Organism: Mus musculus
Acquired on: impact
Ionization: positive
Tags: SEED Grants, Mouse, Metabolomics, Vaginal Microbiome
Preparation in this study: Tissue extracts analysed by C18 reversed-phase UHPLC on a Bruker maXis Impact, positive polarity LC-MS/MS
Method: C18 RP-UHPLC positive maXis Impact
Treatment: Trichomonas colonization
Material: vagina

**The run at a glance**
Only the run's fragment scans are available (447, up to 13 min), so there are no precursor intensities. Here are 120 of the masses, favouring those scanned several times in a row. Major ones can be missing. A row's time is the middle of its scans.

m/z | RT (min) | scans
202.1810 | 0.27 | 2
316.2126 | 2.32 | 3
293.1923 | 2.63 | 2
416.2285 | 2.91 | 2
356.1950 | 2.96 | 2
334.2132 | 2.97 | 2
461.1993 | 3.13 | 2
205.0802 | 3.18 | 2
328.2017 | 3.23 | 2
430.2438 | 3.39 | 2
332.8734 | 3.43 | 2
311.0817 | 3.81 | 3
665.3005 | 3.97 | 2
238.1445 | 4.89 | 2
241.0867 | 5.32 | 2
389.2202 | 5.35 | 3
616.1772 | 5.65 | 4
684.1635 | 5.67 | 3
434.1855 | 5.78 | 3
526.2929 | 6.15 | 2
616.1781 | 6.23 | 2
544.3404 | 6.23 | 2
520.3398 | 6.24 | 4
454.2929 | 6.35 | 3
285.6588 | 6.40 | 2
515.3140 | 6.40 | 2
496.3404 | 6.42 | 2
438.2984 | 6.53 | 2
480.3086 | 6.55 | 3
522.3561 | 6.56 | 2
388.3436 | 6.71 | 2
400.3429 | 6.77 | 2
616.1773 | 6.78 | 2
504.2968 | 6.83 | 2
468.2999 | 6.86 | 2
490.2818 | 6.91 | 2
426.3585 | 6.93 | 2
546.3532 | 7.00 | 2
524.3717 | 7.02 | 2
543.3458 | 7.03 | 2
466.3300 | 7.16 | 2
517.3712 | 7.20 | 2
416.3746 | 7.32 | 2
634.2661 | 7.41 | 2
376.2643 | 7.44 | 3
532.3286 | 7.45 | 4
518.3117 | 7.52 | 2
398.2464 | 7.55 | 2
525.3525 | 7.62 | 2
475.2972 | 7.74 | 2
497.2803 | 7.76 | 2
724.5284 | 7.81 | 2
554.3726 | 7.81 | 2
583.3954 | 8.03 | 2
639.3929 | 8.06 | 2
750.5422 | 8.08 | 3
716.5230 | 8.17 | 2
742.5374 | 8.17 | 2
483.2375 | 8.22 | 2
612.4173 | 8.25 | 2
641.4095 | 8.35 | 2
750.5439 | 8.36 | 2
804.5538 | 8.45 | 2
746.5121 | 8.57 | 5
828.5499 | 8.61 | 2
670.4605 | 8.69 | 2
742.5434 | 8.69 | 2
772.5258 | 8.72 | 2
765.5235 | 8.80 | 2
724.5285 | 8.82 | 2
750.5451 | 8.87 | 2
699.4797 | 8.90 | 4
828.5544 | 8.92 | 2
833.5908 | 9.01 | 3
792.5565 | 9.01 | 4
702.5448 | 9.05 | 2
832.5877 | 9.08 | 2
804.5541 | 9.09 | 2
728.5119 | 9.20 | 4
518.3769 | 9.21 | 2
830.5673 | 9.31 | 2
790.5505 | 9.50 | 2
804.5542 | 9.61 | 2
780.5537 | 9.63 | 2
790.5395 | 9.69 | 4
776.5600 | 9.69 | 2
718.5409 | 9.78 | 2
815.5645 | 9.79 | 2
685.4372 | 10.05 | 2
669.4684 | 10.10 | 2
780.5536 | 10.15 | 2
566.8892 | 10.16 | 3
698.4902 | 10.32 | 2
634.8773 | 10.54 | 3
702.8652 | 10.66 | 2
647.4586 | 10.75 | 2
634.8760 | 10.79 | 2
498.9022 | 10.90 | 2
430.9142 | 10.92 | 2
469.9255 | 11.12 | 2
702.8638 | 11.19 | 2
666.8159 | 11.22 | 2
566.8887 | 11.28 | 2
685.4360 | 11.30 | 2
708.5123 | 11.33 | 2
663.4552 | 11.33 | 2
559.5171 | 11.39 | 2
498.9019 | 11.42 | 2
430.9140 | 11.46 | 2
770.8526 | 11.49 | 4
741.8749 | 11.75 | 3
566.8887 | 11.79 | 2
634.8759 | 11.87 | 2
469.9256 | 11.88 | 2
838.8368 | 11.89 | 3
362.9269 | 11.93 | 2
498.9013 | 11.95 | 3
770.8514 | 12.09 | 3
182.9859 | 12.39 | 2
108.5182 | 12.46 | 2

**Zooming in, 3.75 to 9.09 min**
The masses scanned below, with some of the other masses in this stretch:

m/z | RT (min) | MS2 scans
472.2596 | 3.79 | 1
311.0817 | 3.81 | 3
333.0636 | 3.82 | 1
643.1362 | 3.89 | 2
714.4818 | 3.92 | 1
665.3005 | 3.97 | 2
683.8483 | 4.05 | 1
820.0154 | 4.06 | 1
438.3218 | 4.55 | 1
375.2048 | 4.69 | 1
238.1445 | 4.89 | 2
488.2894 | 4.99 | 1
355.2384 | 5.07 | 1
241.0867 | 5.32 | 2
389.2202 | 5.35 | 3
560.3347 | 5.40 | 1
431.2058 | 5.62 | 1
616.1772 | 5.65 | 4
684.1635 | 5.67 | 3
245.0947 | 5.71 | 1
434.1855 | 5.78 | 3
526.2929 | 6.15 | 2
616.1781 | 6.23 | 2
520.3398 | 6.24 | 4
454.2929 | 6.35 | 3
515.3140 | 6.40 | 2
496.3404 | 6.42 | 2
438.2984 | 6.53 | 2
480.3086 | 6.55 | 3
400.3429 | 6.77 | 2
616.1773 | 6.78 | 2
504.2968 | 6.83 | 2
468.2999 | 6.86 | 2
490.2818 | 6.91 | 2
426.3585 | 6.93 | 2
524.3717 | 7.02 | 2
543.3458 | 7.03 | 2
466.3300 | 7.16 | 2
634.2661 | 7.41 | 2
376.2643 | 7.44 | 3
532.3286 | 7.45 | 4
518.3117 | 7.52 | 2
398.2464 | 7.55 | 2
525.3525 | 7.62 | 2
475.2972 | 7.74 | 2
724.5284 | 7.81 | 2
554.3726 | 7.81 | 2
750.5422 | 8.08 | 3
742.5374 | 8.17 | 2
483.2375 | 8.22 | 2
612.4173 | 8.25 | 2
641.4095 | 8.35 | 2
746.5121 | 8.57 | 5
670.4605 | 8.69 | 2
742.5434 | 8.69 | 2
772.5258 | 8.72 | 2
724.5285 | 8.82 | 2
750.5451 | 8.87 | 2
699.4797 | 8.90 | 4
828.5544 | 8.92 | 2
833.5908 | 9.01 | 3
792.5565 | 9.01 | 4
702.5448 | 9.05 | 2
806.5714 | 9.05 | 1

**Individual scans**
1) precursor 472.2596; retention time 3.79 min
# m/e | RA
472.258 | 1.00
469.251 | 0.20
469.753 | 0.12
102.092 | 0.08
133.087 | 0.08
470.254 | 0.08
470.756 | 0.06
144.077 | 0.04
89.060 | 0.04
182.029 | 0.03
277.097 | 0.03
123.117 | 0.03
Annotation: Fragments with one fitting formula: 144.077 C5H10N3O2+, 123.117 C9H15+, 102.092 C5H12NO+, 89.060 C4H9O2+. Possible markers: 89.060 (polyethylene glycol unit). No formula scored well. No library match.

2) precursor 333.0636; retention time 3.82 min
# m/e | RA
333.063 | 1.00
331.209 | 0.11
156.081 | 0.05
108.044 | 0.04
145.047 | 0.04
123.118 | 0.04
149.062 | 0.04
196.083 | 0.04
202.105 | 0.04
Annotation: Tentative composition C12H14N4NaO4S+. This scan alone may not settle the call.

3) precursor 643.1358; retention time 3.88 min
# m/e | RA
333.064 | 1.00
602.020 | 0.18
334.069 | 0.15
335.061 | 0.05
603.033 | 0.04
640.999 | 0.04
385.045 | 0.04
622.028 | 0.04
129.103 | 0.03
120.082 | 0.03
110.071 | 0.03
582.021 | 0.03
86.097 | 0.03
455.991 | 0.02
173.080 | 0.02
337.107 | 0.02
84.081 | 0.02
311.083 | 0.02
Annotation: Tentative composition C24H28N8NaO8S2+. Confidence 0.79.

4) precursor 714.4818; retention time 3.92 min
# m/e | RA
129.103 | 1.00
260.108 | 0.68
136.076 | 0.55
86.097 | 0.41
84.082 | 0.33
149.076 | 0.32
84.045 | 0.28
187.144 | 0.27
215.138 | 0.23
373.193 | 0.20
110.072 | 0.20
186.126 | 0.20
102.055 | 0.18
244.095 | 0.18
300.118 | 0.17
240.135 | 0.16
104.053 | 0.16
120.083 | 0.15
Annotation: Fragments with one fitting formula: 136.076 C8H10NO+, 102.055 C4H8NO2+, 86.097 C5H12N+, 84.045 C4H6NO+. Possible markers: 136.076 (tyrosine immonium), 86.097 (leucine or isoleucine immonium), 84.045 (glutamate or glutamine fragment). No formula scored well. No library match.

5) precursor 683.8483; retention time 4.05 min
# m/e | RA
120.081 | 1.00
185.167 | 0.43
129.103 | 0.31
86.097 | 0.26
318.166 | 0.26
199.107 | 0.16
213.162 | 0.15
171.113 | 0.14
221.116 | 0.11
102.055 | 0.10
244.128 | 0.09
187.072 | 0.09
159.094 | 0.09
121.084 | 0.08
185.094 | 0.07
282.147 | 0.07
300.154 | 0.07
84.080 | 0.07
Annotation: Fragments with one fitting formula: 129.103 C6H13N2O+, 120.081 C8H10N+, 86.097 C5H12N+. Possible markers: 120.081 (phenylalanine immonium), 86.097 (leucine or isoleucine immonium). No formula scored well. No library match.

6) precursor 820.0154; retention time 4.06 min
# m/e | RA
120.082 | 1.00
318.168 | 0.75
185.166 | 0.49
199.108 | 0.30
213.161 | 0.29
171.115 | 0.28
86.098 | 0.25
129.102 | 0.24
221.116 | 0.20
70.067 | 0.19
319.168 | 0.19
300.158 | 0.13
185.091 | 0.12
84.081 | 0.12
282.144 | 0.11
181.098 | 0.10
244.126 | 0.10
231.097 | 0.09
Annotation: Fragments with one fitting formula: 120.082 C8H10N+, 84.081 C5H10N+. Possible markers: 120.082 (phenylalanine immonium). No formula scored well. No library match.

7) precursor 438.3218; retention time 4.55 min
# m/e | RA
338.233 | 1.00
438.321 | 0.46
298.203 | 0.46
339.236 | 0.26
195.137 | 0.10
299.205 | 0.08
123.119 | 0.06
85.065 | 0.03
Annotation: Formula candidates: C25H44NO5+ 0.58. Assuming C25H44NO5+: fragments: 338.233 C19H32NO4+, 298.203 C16H28NO4+. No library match.

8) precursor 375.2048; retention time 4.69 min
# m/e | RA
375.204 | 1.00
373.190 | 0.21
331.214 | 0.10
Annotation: Ion formula C22H28N2NaO2+; adduct and structure open. Another ion of the same compound would help confirm this.

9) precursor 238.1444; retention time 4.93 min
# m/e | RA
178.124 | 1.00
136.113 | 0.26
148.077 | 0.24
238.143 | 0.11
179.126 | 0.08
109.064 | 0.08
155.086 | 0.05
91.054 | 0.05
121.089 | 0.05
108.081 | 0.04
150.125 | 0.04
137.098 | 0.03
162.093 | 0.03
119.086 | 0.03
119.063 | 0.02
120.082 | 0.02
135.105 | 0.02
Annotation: Likely formula C13H19NO3 ([M+H]+, ion C13H20NO3+). Confidence 0.88.
Peak formulas, by exact mass: 91.054 = C7H7+ | 108.081 = C7H10N+ | 136.113 = C9H14N+ | 148.077 = C9H10NO+ | 155.086 = C12H11+ | 178.124 = C11H16NO+ | 238.143 = C13H20NO3+ (precursor)

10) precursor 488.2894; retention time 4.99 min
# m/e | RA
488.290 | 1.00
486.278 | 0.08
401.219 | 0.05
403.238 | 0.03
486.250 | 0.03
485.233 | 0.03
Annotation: Tentative composition C28H39N3NaO3+. This scan alone may not settle the call.

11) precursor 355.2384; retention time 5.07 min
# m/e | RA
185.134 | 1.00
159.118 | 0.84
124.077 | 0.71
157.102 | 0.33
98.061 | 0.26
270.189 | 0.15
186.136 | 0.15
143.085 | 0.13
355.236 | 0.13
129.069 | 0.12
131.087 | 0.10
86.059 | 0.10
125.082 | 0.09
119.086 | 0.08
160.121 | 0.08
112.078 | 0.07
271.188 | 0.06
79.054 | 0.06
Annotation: Tentative composition C22H31N2O2+. Confidence 0.77.
Peak formulas, by exact mass: 79.054 = C6H7+ | 98.061 = C5H8NO+ | 119.086 = C9H11+ | 124.077 = C7H10NO+ | 131.087 = C10H11+ | 143.085 = C11H11+ | 157.102 = C12H13+ | 159.118 = C12H15+ | 185.134 = C14H17+ | 355.236 = C22H31N2O2+ (precursor)

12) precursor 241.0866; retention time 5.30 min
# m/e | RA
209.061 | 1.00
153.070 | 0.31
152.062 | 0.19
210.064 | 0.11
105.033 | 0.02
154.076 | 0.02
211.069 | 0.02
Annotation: [M+H]+ of C15H12O3, probably Methyl 2-benzoylbenzoate, COC(=O)c1ccccc1C(=O)c1ccccc1. Confidence 0.78.
Possible structures for C15H12O3 [M+H]+ (probability): Methyl 2-benzoylbenzoate, COC(=O)c1ccccc1C(=O)c1ccccc1, p=0.78 | other, p=0.22
Peak formulas, by exact mass: 152.062 = C12H8+• | 153.070 = C12H9+ | 209.061 = C14H9O2+

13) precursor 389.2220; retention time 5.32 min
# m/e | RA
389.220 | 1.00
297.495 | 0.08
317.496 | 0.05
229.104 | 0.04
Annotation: Tentative composition C23H30N2NaO2+. This scan alone may not settle the call.

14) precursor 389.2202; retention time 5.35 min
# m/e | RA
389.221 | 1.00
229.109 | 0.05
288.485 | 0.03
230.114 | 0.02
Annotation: Tentative composition C23H30N2NaO2+. This scan alone may not settle the call. Confidence 0.80.
Peak formulas, by exact mass: 229.109 = C12H16NNaO2+• | 389.221 = C23H30N2NaO2+ (precursor)

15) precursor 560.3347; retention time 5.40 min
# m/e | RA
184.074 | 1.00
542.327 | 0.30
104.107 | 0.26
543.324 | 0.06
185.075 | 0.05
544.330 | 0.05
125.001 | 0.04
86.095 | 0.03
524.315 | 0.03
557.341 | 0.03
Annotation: Likely formula C28H50NO8P ([M+H]+, ion C28H51NO8P+). Confidence 0.99.
Peak formulas, by exact mass: 104.107 = C5H14NO+ | 184.074 = C5H15NO4P+ | 542.327 = C28H49NO7P+

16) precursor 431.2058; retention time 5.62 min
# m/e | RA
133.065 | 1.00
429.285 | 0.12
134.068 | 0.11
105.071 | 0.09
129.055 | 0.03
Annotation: Tentative composition C24H31O7+. This scan alone may not settle the call. Confidence 0.76.
Peak formulas, by exact mass: 105.071 = C8H9+ | 133.065 = C9H9O+

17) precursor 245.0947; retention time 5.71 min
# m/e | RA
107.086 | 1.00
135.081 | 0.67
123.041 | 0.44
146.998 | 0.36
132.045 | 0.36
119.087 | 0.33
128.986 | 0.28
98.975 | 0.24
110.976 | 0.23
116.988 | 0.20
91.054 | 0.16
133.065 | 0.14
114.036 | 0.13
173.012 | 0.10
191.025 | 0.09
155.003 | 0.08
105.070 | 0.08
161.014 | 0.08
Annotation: Fragments with one fitting formula: 119.087 C9H11+, 107.086 C8H11+, 105.070 C8H9+. No formula scored well. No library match.

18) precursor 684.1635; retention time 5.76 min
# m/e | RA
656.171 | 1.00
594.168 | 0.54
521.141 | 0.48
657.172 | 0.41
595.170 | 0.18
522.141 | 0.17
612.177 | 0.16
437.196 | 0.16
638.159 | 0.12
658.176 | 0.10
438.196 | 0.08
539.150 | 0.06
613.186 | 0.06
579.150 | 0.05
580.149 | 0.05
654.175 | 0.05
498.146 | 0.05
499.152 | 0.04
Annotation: Precursor loses CO to 656.171, CH2O2 to 638.159. No formula scored well. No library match.

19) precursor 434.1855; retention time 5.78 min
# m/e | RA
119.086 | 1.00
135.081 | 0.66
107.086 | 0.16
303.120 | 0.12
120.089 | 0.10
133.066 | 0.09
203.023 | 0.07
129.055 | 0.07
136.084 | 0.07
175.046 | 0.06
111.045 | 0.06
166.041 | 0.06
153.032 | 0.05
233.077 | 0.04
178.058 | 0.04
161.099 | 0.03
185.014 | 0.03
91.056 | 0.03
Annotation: Fragments with one fitting formula: 135.081 C9H11O+, 129.055 C6H9O3+, 119.086 C9H11+, 111.045 C6H7O2+, 107.086 C8H11+. No formula scored well. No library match.

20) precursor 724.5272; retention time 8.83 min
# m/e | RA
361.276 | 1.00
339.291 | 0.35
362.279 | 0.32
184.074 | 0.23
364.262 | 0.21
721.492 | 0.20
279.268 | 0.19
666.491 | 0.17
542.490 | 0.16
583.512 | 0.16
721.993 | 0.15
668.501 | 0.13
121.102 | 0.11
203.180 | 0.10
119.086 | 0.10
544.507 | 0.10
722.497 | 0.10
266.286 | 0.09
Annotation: Ion formula C41H75NO7P+; adduct and structure open. Confidence 0.99.
Peak formulas, by exact mass: 119.086 = C9H11+ | 121.102 = C9H13+ | 184.074 = C5H15NO4P+ | 203.180 = C15H23+ | 266.286 = C18H36N+ | 279.268 = C19H35O+ | 339.291 = C21H39O3+ | 361.276 = C23H37O3+ | 364.262 = C18H39NO4P+ | 583.512 = C39H67O3+ | 666.491 = C38H69NO6P+

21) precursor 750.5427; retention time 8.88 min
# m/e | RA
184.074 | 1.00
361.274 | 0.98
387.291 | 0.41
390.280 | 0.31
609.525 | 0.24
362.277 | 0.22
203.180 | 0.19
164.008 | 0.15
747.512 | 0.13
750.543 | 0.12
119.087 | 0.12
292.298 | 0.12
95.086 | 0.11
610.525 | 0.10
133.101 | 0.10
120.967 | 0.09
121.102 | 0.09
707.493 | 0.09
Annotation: Ion formula C43H77NO7P+; adduct and structure open. Confidence 0.99.
Peak formulas, by exact mass: 95.086 = C7H11+ | 119.087 = C9H11+ | 121.102 = C9H13+ | 133.101 = C10H13+ | 184.074 = C5H15NO4P+ | 203.180 = C15H23+ | 361.274 = C23H37O3+ | 387.291 = C25H39O3+ | 750.543 = C43H77NO7P+ (precursor)

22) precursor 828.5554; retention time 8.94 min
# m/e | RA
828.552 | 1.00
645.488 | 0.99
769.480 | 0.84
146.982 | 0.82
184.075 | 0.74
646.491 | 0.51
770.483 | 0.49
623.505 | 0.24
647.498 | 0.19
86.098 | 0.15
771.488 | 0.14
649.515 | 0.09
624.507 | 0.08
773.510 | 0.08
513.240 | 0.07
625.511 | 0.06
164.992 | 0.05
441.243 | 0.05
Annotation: Ion formula C46H80NNaO8P+; adduct and structure open. Confidence 0.98. Class: Glycerophospholipids.
Peak formulas, by exact mass: 146.982 = C2H5NaO4P+ | 164.992 = C2H7NaO5P+ | 513.240 = C27H39NaO6P+ | 769.480 = C43H71NaO8P+ | 773.510 = C43H75NaO8P+

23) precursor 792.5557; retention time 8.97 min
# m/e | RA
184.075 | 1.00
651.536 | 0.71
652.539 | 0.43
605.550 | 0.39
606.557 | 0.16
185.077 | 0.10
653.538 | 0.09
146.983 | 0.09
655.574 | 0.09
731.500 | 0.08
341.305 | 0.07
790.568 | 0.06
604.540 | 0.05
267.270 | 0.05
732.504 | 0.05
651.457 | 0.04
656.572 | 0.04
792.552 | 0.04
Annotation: Ion formula C45H79NO8P+; adduct and structure open. Confidence 0.97.
Peak formulas, by exact mass: 184.075 = C5H15NO4P+ | 267.270 = C18H35O+ | 341.305 = C21H41O3+ | 605.550 = C39H73O4+ | 792.552 = C45H79NO8P+ (precursor)

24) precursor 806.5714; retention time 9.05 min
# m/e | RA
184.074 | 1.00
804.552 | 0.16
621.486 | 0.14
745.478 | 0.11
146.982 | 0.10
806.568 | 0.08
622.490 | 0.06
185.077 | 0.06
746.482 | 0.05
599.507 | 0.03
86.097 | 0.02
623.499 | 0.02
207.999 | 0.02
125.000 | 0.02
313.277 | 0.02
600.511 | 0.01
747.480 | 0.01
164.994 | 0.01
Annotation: Likely formula C46H80NO8P ([M+H]+, ion C46H81NO8P+). Confidence 0.94.
Peak formulas, by exact mass: 184.074 = C5H15NO4P+ | 621.486 = C34H70O7P+ | 806.568 = C46H81NO8P+ (precursor)

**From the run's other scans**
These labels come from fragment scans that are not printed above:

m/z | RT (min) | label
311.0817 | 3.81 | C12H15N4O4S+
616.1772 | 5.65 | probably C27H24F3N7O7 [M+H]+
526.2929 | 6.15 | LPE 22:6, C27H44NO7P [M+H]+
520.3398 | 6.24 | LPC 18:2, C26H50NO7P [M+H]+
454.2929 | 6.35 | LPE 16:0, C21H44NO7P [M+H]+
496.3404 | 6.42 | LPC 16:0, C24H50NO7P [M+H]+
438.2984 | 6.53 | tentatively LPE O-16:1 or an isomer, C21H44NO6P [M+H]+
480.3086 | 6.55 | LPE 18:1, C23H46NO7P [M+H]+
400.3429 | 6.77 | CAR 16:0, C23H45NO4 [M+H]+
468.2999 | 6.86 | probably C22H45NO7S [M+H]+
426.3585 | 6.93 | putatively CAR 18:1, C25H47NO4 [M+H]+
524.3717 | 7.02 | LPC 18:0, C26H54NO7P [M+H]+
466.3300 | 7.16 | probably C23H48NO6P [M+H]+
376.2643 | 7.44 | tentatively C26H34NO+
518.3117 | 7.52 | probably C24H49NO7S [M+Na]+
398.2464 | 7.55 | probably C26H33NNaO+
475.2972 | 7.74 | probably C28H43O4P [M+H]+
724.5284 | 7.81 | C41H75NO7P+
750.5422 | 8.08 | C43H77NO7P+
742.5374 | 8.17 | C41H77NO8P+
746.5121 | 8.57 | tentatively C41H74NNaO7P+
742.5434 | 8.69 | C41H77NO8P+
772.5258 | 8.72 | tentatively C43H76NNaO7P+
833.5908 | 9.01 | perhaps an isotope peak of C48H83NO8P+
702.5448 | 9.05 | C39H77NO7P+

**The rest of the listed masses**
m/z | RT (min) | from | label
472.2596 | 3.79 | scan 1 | not assigned
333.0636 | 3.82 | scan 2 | tentatively C12H14N4NaO4S+
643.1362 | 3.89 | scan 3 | tentatively C24H28N8NaO8S2+
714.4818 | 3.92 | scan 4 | not assigned
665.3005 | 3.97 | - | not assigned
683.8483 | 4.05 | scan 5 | not assigned
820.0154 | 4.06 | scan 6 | not assigned
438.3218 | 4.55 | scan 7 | not assigned
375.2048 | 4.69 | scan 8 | probably C22H28N2NaO2+
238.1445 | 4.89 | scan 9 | probably C13H19NO3 [M+H]+
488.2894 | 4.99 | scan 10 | tentatively C28H39N3NaO3+
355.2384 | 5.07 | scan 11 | tentatively C22H31N2O2+
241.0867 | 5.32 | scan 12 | likely Methyl 2-benzoylbenzoate, C15H12O3 [M+H]+, usually a lab contaminant
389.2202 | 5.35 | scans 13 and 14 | tentatively C23H30N2NaO2+
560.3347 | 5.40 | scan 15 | probably C28H50NO8P [M+H]+
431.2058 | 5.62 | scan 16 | tentatively C24H31O7+
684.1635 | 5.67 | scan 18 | not assigned
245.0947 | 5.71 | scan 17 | not assigned
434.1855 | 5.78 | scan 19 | not assigned
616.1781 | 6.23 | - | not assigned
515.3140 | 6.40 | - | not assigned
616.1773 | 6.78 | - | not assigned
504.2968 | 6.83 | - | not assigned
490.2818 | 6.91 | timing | probably [M+Na]+ of the molecule that gives 468.2999 (C22H45NO7S)
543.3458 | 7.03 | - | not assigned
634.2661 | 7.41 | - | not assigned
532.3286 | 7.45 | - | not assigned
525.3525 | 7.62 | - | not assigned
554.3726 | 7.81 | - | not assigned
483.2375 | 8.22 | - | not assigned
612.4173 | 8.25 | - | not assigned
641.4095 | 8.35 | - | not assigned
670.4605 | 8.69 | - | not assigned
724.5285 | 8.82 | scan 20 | C41H75NO7P+
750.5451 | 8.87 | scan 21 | C43H77NO7P+
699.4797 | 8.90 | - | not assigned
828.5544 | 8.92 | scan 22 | C46H80NNaO8P+
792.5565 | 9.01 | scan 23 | C45H79NO8P+
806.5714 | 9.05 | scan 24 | probably C46H80NO8P [M+H]+

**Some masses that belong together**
- At 6.86 min, 2 masses probably come from one molecule, C22H45NO7S: 468.2999 [M+H]+ and 490.2818 [M+Na]+.